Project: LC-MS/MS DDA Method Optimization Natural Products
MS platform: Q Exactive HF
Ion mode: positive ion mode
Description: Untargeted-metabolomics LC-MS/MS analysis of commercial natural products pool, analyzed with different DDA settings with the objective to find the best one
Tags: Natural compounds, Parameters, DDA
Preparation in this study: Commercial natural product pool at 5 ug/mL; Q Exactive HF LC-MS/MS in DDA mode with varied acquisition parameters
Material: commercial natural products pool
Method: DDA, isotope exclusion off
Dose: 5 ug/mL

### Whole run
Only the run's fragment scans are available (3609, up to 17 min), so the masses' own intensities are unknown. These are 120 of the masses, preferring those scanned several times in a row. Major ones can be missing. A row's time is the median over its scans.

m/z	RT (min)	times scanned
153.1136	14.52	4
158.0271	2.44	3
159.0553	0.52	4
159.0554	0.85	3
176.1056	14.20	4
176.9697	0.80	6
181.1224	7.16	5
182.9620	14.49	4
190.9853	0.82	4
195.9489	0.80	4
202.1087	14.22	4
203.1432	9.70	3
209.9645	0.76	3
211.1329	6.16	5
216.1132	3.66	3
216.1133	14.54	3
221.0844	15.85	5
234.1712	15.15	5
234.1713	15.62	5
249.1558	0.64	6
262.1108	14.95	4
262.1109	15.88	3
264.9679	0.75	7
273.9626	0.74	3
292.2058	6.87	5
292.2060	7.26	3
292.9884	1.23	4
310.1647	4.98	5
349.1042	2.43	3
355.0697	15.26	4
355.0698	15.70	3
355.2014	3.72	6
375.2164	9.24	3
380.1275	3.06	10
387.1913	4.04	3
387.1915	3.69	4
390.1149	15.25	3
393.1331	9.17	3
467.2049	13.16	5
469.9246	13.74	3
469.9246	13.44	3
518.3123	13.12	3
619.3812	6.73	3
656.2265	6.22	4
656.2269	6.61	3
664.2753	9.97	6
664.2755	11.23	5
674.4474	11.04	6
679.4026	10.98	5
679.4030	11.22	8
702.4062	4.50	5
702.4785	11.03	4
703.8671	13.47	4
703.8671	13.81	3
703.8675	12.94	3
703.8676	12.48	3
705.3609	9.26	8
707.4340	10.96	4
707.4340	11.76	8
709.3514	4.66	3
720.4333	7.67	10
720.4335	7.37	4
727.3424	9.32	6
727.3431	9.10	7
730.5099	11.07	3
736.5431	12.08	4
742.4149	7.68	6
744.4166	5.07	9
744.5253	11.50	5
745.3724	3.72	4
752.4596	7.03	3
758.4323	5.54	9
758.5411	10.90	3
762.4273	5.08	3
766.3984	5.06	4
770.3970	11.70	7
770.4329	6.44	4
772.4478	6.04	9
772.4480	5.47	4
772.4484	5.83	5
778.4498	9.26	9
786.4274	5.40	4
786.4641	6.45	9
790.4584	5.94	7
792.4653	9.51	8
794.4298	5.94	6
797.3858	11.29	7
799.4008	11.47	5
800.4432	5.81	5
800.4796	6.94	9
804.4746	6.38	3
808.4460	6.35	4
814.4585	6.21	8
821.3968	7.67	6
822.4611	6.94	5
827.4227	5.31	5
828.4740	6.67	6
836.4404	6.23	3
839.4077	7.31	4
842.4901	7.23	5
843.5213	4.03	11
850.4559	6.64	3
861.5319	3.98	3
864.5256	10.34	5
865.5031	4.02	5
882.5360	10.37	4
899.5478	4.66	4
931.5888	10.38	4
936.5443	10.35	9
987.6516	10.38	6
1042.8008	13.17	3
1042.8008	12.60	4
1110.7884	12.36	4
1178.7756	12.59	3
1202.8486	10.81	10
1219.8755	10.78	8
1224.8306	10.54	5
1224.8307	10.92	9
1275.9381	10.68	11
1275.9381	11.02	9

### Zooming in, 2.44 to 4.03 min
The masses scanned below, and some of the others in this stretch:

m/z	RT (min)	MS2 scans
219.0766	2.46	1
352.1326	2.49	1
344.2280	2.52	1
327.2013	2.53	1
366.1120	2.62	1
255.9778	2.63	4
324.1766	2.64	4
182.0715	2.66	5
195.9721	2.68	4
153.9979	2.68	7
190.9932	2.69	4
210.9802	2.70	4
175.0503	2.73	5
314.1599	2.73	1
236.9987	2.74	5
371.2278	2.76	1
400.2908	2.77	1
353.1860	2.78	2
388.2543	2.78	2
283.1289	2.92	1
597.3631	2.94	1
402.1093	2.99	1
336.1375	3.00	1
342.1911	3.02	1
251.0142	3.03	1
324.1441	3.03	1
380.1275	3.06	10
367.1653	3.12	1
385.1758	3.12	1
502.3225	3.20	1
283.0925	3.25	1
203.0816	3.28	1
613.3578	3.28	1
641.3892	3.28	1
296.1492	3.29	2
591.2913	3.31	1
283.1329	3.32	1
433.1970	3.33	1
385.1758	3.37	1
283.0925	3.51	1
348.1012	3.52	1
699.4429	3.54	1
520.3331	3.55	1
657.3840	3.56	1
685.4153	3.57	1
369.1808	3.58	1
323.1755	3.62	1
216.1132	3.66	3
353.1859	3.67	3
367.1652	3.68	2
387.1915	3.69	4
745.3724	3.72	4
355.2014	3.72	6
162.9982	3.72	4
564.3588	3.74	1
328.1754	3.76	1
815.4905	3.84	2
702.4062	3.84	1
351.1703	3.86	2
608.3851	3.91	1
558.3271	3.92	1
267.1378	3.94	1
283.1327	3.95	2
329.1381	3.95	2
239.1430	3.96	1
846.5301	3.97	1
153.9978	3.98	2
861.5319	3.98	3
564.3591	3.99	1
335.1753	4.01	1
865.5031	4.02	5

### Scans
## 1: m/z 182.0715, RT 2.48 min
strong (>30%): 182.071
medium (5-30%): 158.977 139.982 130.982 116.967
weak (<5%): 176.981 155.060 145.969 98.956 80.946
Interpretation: Likely inorganic or metal-containing ion. Confidence 0.80.

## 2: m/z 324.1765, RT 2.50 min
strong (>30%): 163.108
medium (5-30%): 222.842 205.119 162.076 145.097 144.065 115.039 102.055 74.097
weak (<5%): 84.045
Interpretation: C12H26N3O7+; most likely C12H25N3O7 as [M+H]+. No structure assigned. Confidence 0.98. Likely class: Organooxygen compounds.
Structure candidates for C12H25N3O7 [M+H]+, most likely first:
  27% 4-O-(6-Amino-6-deoxy-glucopyranosyl)-2-deoxy-streptamine, NCC1OC(OC2C(N)CC(N)C(O)C2O)C(O)C(O)C1O
  21% Paromamine, NC1CC(N)C(OC2OC(CO)C(O)C(O)C2N)C(O)C1O
  10% Tobramycin, fragment AB or degraded, NC1CC(N)C(OC2OC(CO)C(O)C(N)C2O)C(O)C1O
  42% not listed
Fragment ions:
  74.097 = C4H12N+
  84.045 = C4H6NO+
  102.055 = C4H8NO2+
  115.039 = C5H7O3+
  144.065 = C6H10NO3+
  145.097 = C6H13N2O2+
  162.076 = C6H12NO4+
  163.108 = C6H15N2O3+
  205.119 = C8H17N2O4+

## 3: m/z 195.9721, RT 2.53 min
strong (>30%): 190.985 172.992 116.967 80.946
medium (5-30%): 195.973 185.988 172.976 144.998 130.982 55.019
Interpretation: Likely inorganic or metal-containing ion. Confidence 0.80.

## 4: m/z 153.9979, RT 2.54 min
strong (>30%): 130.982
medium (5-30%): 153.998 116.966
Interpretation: Likely inorganic or metal-containing ion. Confidence 0.80.

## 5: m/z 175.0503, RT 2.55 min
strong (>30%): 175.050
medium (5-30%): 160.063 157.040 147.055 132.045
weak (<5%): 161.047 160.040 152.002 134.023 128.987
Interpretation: [M+H]+ of C9H6N2O2, probably Toluene diisocyanate, Cc1ccc(N=C=O)cc1N=C=O. Confidence 0.73.
Structure candidates for C9H6N2O2 [M+H]+, most likely first:
  73% Toluene diisocyanate, Cc1ccc(N=C=O)cc1N=C=O
  11% toluene 2,6-diisocyanate, Cc1c(N=C=O)cccc1N=C=O
  16% not listed
Fragment ions:
  132.045 = C8H6NO+ (loss of HNCO)
  134.023 = C7H4NO2+ (loss of C2H3N)
  147.055 = C8H7N2O+ (loss of CO)
  157.040 = C9H5N2O+ (loss of H2O)
  175.050 = C9H7N2O2+ (precursor)

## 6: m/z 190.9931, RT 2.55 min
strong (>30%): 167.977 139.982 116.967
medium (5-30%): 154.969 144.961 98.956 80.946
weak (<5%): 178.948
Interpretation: Likely inorganic or metal-containing ion. Confidence 0.80.

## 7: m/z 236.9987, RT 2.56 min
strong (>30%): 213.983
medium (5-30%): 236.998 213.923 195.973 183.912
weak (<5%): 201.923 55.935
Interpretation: Likely inorganic or metal-containing ion. Confidence 0.80.

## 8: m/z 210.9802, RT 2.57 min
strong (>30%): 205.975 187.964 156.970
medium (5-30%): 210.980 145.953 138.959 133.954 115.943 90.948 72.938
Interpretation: Likely inorganic or metal-containing ion. Confidence 0.80.

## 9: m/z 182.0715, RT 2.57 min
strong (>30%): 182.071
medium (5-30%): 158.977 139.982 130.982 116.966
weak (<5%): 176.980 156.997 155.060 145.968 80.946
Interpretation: Likely inorganic or metal-containing ion. Confidence 0.80.

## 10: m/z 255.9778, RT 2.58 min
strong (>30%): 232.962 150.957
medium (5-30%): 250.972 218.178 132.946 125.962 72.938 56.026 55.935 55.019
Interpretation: Likely inorganic or metal-containing ion. Confidence 0.80.

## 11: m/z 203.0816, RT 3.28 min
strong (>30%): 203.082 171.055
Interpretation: C11H11N2O2+; most likely C11H10N2O2 as [M+H]+. No structure assigned. Confidence 0.90.
Fragment ions:
  171.055 = C10H7N2O+ (loss of CH4O)
  203.082 = C11H11N2O2+ (precursor)

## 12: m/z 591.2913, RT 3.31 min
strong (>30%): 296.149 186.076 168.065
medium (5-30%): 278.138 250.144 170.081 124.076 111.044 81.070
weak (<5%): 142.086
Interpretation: Composition C30H43N2O10+; not identified further. Confidence 0.98. Likely class: Carboxylic acids and derivatives.
Fragment ions:
  81.070 = C6H9+
  111.044 = C6H7O2+
  124.076 = C7H10NO+
  142.086 = C7H12NO2+
  168.065 = C8H10NO3+
  170.081 = C8H12NO3+
  186.076 = C8H12NO4+
  250.144 = C14H20NO3+
  296.149 = C15H22NO5+

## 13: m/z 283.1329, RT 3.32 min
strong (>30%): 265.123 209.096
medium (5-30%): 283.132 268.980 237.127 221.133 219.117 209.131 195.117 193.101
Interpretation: Composition C18H19O3+; not identified further. Confidence 1.00.
Fragment ions:
  193.101 = C15H13+ (loss of C3H6O3)
  195.117 = C15H15+ (loss of C3H4O3)
  209.096 = C15H13O+ (loss of C3H6O2)
  219.117 = C17H15+ (loss of CH2O2 + H2O)
  221.133 = C17H17+ (loss of CH2O3)
  237.127 = C17H17O+ (loss of CH2O2)
  265.123 = C18H17O2+ (loss of H2O)
  283.132 = C18H19O3+ (precursor)

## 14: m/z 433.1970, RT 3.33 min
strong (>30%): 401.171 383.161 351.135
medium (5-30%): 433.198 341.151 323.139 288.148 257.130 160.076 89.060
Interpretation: C22H29N2O7+; most likely C22H28N2O7 as [M+H]+. No structure assigned. Confidence 0.93.
Fragment ions:
  89.060 = C4H9O2+
  160.076 = C10H10NO+
  257.130 = C15H17N2O2+
  288.148 = C16H20N2O3+•
  323.139 = C19H19N2O3+
  341.151 = C19H21N2O4+ (loss of C3H8O3)
  351.135 = C20H19N2O4+
  383.161 = C21H23N2O5+
  401.171 = C21H25N2O6+ (loss of CH4O)
  433.198 = C22H29N2O7+ (precursor)

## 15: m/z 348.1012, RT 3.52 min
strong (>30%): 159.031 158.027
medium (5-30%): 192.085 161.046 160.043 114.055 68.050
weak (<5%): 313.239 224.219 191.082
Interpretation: C16H18N3O4S+; most likely C16H17N3O4S as [M+H]+. No structure assigned. Confidence 0.99. Likely class: Lactams.
Structure candidates for C16H17N3O4S [M+H]+, most likely first:
  12% CC1CSC(C2NC(=O)C(c3ccccc3)NC2=O)N=C1C(=O)O
  88% not listed
Fragment ions:
  68.050 = C4H6N+
  114.055 = C5H8NO2+
  158.027 = C6H8NO2S+
  160.043 = C6H10NO2S+
  191.082 = C10H11N2O2+
  192.085 = C11H14NS+

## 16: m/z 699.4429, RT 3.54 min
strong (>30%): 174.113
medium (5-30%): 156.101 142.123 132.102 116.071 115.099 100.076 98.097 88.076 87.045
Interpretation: [M+H]+ of C36H62N2O11; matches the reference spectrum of COC1C(O)CC(=O)OC(C)CC=CC=CC(OC2CCC(N(C)C)C(C)O2)C(C)CC(CC=O)C1OC1OC(C)C(O)C(N(C)C)C1O.
Fragment ions:
  88.076 = C4H10NO+
  98.097 = C6H12N+
  100.076 = C5H10NO+
  116.071 = C5H10NO2+
  132.102 = C6H14NO2+
  142.123 = C8H16NO+ (piece *C1CCC(N(C)C)C(C)O1)
  156.101 = C8H14NO2+
  174.113 = C8H16NO3+ (piece *C1OC(C)C(O)C(N(C)C)C1O)

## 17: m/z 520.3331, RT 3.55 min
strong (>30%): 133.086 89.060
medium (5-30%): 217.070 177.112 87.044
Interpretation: C22H46O12, [M+NH4]+: undecaethylene glycol or an isomer (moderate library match). O(CCOCCOCCOCCOCCO)CCOCCOCCOCCOCCOCCO.
Fragment ions:
  87.044 = C4H7O2+
  89.060 = C4H9O2+
  133.086 = C6H13O3+
  177.112 = C8H17O4+

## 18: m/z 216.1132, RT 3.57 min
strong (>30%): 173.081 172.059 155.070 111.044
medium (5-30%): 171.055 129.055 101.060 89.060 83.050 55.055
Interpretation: Neutral losses: C2H7N to 171.055. Fragments with one fitting formula: 171.055 C10H7N2O+, 83.050 C5H7O+. No confident formula. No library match.

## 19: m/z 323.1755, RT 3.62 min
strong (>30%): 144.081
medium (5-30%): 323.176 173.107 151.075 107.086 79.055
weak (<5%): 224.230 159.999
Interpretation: Composition C20H23N2O2+; not identified further. Confidence 1.00.
Fragment ions:
  79.055 = C6H7+
  107.086 = C8H11+
  144.081 = C10H10N+
  151.075 = C9H11O2+
  173.107 = C11H13N2+
  323.176 = C20H23N2O2+ (precursor)

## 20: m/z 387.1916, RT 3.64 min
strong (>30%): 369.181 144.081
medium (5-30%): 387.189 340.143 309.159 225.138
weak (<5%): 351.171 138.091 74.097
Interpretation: C21H27N2O5+; most likely C21H26N2O5 as [M+H]+. No structure assigned. Confidence 0.97.
Fragment ions:
  74.097 = C4H12N+
  138.091 = C8H12NO+
  144.081 = C10H10N+
  225.138 = C15H17N2+
  309.159 = C19H21N2O2+ (loss of C2H6O3)
  351.171 = C21H23N2O3+ (loss of 2 H2O)
  369.181 = C21H25N2O4+ (loss of H2O)
  387.189 = C21H27N2O5+ (precursor)

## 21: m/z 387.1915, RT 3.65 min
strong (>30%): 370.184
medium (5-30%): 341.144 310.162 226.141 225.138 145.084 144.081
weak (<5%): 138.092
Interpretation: Composition C21H27N2O5+; not identified further. A better scan would help confirm this. Some main peaks are unassigned, so the spectrum may be mixed.

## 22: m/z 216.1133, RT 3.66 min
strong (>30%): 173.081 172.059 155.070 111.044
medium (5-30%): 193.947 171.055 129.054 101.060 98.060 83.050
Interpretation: Neutral losses: C2H7N to 171.055. Fragments with one fitting formula: 98.060 C5H8NO+, 83.050 C5H7O+. No confident formula. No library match.

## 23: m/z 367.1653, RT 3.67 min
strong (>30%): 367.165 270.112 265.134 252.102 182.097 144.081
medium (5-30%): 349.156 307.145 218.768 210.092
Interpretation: C21H23N2O4+; most likely C21H22N2O4 as [M+H]+. No structure assigned. Confidence 0.79.
Fragment ions:
  144.081 = C10H10N+
  182.097 = C13H12N+
  210.092 = C14H12NO+
  252.102 = C16H14NO2+
  265.134 = C17H17N2O+
  270.112 = C16H16NO3+ (loss of C5H7NO)
  307.145 = C19H19N2O2+ (loss of C2H4O2)
  349.156 = C21H21N2O3+ (loss of H2O)
  367.165 = C21H23N2O4+ (precursor)

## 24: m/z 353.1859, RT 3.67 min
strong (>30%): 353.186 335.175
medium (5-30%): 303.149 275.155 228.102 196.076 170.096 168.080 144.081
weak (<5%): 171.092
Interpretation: C21H25N2O3+; most likely C21H24N2O3 as [M+H]+. No structure assigned. Confidence 0.90.
Structure candidates for C21H24N2O3 [M+H]+, most likely first:
  10% 1,2-didehydro-3-hydroxy-2,3-dihydrotabersonine, CCC12C=CCN3CCC4(C(=Nc5ccccc54)C(O)(C(=O)OC)C1)C32
  3% CCC12C=CCN3CCc4c([nH]c5ccccc45)C(C(=O)OC)(C1)OC32
  87% not listed
Fragment ions:
  144.081 = C10H10N+
  168.080 = C12H10N+
  170.096 = C12H12N+
  171.092 = C11H11N2+
  196.076 = C13H10NO+
  228.102 = C14H14NO2+
  275.155 = C19H19N2+ (loss of C2H6O3)
  303.149 = C20H19N2O+
  335.175 = C21H23N2O2+ (loss of H2O)
  353.186 = C21H25N2O3+ (precursor)

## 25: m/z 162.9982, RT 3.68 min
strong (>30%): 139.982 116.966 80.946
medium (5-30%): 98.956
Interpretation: Likely inorganic or metal-containing ion. Confidence 0.80.

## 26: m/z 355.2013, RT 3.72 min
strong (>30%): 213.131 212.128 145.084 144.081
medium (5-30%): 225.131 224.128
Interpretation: Composition C21H27N2O3+; not identified further. Confidence 1.00.
Fragment ions:
  144.081 = C10H10N+
  212.128 = C11H18NO3+
  224.128 = C12H18NO3+

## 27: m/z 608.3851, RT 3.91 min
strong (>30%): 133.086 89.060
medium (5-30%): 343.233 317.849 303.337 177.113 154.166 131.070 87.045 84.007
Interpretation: HO-PEG13-OH, OCCOCCOCCOCCOCCOCCOCCOCCOCCOCCOCCOCCOCCO; C26H54O14, [M+NH4]+. No standard was run. Confidence 0.95.
Structure candidates for C26H54O14 [M+NH4]+, most likely first:
  95% HO-PEG13-OH, OCCOCCOCCOCCOCCOCCOCCOCCOCCOCCOCCOCCOCCO
  5% not listed
Fragment ions:
  87.045 = C4H7O2+
  89.060 = C4H9O2+ (piece *CCOCCO)
  131.070 = C6H11O3+
  133.086 = C6H13O3+ (piece *CCOCCOCCO)
  177.113 = C8H17O4+ (piece *CCOCCOCCOCCO)

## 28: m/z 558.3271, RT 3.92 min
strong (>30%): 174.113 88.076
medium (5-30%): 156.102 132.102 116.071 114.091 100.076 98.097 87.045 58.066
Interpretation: Composition C28H48NO10+; not identified further. Confidence 0.99.
Fragment ions:
  58.066 = C3H8N+
  87.045 = C4H7O2+
  88.076 = C4H10NO+
  98.097 = C6H12N+
  100.076 = C5H10NO+
  114.091 = C6H12NO+
  116.071 = C5H10NO2+
  132.102 = C6H14NO2+
  156.102 = C8H14NO2+
  174.113 = C8H16NO3+

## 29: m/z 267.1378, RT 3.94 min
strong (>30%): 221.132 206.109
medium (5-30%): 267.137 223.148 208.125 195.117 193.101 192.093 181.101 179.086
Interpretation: Composition C18H19O2+; not identified further. Confidence 1.00.
Fragment ions:
  179.086 = C14H11+ (loss of C4H8O2)
  181.101 = C14H13+ (loss of C4H6O2)
  192.093 = C15H12+•
  193.101 = C15H13+ (loss of C3H6O2)
  195.117 = C15H15+ (loss of C3H4O2)
  206.109 = C16H14+•
  208.125 = C16H16+•
  221.132 = C17H17+ (loss of CH2O2)
  223.148 = C17H19+ (loss of CO2)
  267.137 = C18H19O2+ (precursor)

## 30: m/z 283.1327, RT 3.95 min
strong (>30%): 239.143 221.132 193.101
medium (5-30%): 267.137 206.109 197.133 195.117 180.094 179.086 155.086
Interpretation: Composition C18H19O3+; not identified further. Confidence 0.99.
Fragment ions:
  155.086 = C12H11+
  179.086 = C14H11+
  180.094 = C14H12+•
  193.101 = C15H13+ (loss of C3H6O3)
  195.117 = C15H15+ (loss of C3H4O3)
  197.133 = C15H17+ (loss of C3H2O3)
  206.109 = C16H14+•
  221.132 = C17H17+ (loss of CH2O3)
  239.143 = C17H19O+ (loss of CO2)

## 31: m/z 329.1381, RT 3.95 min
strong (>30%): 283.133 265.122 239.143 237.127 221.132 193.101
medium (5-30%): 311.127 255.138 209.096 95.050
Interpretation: Composition C19H21O5+; not identified further. Confidence 1.00. Likely class: Prenol lipids.
Fragment ions:
  95.050 = C6H7O+
  193.101 = C15H13+
  209.096 = C15H13O+
  221.132 = C17H17+
  237.127 = C17H17O+ (loss of C2H4O4)
  239.143 = C17H19O+ (loss of C2H2O4)
  255.138 = C17H19O2+ (loss of C2H2O3)
  265.122 = C18H17O2+ (loss of CH2O2 + H2O)
  283.133 = C18H19O3+ (loss of CH2O2)
  311.127 = C19H19O4+ (loss of H2O)

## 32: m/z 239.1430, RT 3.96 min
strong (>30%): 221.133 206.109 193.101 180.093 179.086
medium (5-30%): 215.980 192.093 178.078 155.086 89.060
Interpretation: Composition C17H19O+; not identified further. Confidence 1.00.
Fragment ions:
  155.086 = C12H11+ (loss of C5H8O)
  178.078 = C14H10+•
  179.086 = C14H11+ (loss of C3H8O)
  180.093 = C14H12+•
  192.093 = C15H12+•
  193.101 = C15H13+ (loss of C2H6O)
  206.109 = C16H14+•
  221.133 = C17H17+ (loss of H2O)

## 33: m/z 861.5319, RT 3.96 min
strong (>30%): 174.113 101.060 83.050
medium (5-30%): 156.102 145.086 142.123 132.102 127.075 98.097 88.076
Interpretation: Composition C43H77N2O15+; not identified further. Confidence 1.00.
Fragment ions:
  83.050 = C5H7O+
  88.076 = C4H10NO+
  98.097 = C6H12N+
  101.060 = C5H9O2+
  127.075 = C7H11O2+
  132.102 = C6H14NO2+
  142.123 = C8H16NO+
  145.086 = C7H13O3+
  156.102 = C8H14NO2+
  174.113 = C8H16NO3+

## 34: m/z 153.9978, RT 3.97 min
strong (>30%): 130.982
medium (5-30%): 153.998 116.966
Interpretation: Likely inorganic or metal-containing ion. Confidence 0.80.

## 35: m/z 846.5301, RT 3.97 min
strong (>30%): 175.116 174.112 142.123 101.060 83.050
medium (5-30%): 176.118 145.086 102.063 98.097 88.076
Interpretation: Best ion formula, uncertain: C42H76N3O14+. Another ion of the same compound would help confirm this. Confidence 0.67.
Fragment ions:
  83.050 = C5H7O+
  88.076 = C4H10NO+
  98.097 = C6H12N+
  101.060 = C5H9O2+
  142.123 = C8H16NO+
  145.086 = C7H13O3+
  174.112 = C8H16NO3+

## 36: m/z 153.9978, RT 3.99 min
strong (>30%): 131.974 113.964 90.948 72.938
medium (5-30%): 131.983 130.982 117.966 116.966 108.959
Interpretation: Likely inorganic or metal-containing ion. Confidence 0.80.

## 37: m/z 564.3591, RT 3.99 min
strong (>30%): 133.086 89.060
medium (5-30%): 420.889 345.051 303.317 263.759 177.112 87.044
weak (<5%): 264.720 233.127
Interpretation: dodecaethylene glycol, OCCOCCOCCOCCOCCOCCOCCOCCOCCOCCOCCOCCO; C24H50O13, [M+NH4]+. No standard was run. Confidence 0.93. Likely class: Organooxygen compounds.
Structure candidates for C24H50O13 [M+NH4]+, most likely first:
  93% dodecaethylene glycol, OCCOCCOCCOCCOCCOCCOCCOCCOCCOCCOCCOCCO
  7% not listed
Fragment ions:
  87.044 = C4H7O2+
  89.060 = C4H9O2+ (piece *CCOCCO)
  133.086 = C6H13O3+ (piece *CCOCCOCCO)
  177.112 = C8H17O4+ (piece *CCOCCOCCOCCO)

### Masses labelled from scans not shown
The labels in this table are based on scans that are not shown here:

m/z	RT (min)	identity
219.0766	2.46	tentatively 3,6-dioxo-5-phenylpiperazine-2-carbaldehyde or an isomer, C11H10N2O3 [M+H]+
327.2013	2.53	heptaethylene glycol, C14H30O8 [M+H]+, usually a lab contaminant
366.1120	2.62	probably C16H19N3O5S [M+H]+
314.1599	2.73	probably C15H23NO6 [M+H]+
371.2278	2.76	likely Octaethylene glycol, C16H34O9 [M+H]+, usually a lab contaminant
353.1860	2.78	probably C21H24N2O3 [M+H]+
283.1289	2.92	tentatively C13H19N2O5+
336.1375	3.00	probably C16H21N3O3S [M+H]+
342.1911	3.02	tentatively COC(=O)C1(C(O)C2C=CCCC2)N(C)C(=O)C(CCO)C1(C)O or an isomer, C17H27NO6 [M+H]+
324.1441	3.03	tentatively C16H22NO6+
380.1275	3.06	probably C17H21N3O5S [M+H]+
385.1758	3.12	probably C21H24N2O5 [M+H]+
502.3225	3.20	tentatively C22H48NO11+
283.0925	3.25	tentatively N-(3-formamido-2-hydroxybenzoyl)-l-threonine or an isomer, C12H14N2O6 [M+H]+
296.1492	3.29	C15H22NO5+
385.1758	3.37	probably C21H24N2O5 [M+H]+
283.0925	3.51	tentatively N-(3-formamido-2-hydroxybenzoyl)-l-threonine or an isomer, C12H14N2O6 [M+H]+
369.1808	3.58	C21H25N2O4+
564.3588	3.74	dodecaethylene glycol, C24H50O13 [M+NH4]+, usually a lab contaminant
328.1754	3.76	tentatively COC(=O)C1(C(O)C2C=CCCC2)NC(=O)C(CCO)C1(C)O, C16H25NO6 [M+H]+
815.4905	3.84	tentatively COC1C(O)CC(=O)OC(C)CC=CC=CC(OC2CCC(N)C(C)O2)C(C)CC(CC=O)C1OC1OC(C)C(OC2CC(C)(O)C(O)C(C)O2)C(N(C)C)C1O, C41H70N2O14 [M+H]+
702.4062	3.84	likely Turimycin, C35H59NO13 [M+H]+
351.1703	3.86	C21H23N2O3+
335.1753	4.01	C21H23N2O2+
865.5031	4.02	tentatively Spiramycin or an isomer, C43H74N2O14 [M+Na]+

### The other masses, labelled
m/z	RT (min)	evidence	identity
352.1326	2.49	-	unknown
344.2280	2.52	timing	probably [M+NH4]+ of the molecule that gives 327.2013 (heptaethylene glycol), usually a lab contaminant
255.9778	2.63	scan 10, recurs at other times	probably an inorganic or metal-containing ion (perhaps background, or a peak's tail)
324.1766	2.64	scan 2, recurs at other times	probably C12H25N3O7 [M+H]+ (perhaps background, or a peak's tail)
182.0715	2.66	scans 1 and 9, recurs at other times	probably an inorganic or metal-containing ion (perhaps background, or a peak's tail)
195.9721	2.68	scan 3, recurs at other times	probably an inorganic or metal-containing ion (perhaps background, or a peak's tail)
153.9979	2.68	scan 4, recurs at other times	probably an inorganic or metal-containing ion (perhaps background, or a peak's tail)
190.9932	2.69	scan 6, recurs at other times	probably an inorganic or metal-containing ion (perhaps background, or a peak's tail)
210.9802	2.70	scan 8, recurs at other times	probably an inorganic or metal-containing ion (perhaps background, or a peak's tail)
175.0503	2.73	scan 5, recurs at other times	likely Toluene diisocyanate, C9H6N2O2 [M+H]+, usually a lab contaminant (perhaps background, or a peak's tail)
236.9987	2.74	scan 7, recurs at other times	probably an inorganic or metal-containing ion (perhaps background, or a peak's tail)
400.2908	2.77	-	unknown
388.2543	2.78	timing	probably [M+NH4]+ of the molecule that gives 371.2278 (likely Octaethylene glycol), usually a lab contaminant
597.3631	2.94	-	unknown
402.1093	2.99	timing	probably [M+Na]+ of the molecule that gives 380.1275 (C17H21N3O5S)
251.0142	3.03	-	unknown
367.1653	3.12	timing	probably [M+H-H2O]+ of the molecule that gives 385.1758 (C21H24N2O5)
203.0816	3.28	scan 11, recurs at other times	probably C11H10N2O2 [M+H]+ (perhaps background, or a peak's tail)
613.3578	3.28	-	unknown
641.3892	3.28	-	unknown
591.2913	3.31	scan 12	C30H43N2O10+
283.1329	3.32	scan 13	C18H19O3+
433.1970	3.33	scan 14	probably C22H28N2O7 [M+H]+
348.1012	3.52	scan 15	probably C16H17N3O4S [M+H]+
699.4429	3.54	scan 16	putatively COC1C(O)CC(=O)OC(C)CC=CC=CC(OC2CCC(N(C)C)C(C)O2)C(C)CC(CC=O)C1OC1OC(C)C(O)C(N(C)C)C1O, C36H62N2O11 [M+H]+
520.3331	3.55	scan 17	tentatively undecaethylene glycol or an isomer, C22H46O12 [M+NH4]+, usually a lab contaminant
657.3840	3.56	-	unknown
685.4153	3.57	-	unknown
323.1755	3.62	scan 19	C20H23N2O2+
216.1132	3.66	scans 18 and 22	unknown
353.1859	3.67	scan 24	probably C21H24N2O3 [M+H]+
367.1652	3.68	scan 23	probably C21H22N2O4 [M+H]+
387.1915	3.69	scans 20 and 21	probably C21H26N2O5 [M+H]+
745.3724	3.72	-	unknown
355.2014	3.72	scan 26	C21H27N2O3+
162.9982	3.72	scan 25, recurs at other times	probably an inorganic or metal-containing ion (perhaps background, or a peak's tail)
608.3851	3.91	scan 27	HO-PEG13-OH, C26H54O14 [M+NH4]+, usually a lab contaminant
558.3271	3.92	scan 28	C28H48NO10+
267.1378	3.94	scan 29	C18H19O2+
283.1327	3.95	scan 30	C18H19O3+
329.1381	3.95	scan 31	C19H21O5+
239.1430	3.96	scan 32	C17H19O+
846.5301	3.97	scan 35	tentatively C42H76N3O14+
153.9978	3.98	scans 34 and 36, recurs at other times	probably an inorganic or metal-containing ion (perhaps background, or a peak's tail)
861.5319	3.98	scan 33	C43H77N2O15+
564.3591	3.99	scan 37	dodecaethylene glycol, C24H50O13 [M+NH4]+, usually a lab contaminant

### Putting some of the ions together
- At 2.53 min, 2 masses probably come from one molecule, heptaethylene glycol (C14H30O8), usually a lab contaminant: 327.2013 [M+H]+ and 344.2280 [M+NH4]+.
- At 2.76 min, 2 masses probably come from one molecule, likely Octaethylene glycol (C16H34O9), usually a lab contaminant: 371.2278 [M+H]+ and 388.2543 [M+NH4]+.
- At 3.06 min, 2 masses probably come from one molecule, C17H21N3O5S: 380.1275 [M+H]+ and 402.1093 [M+Na]+.
- At 3.12 min, 2 masses probably come from one molecule, C21H24N2O5: 385.1758 [M+H]+ and 367.1653 [M+H-H2O]+.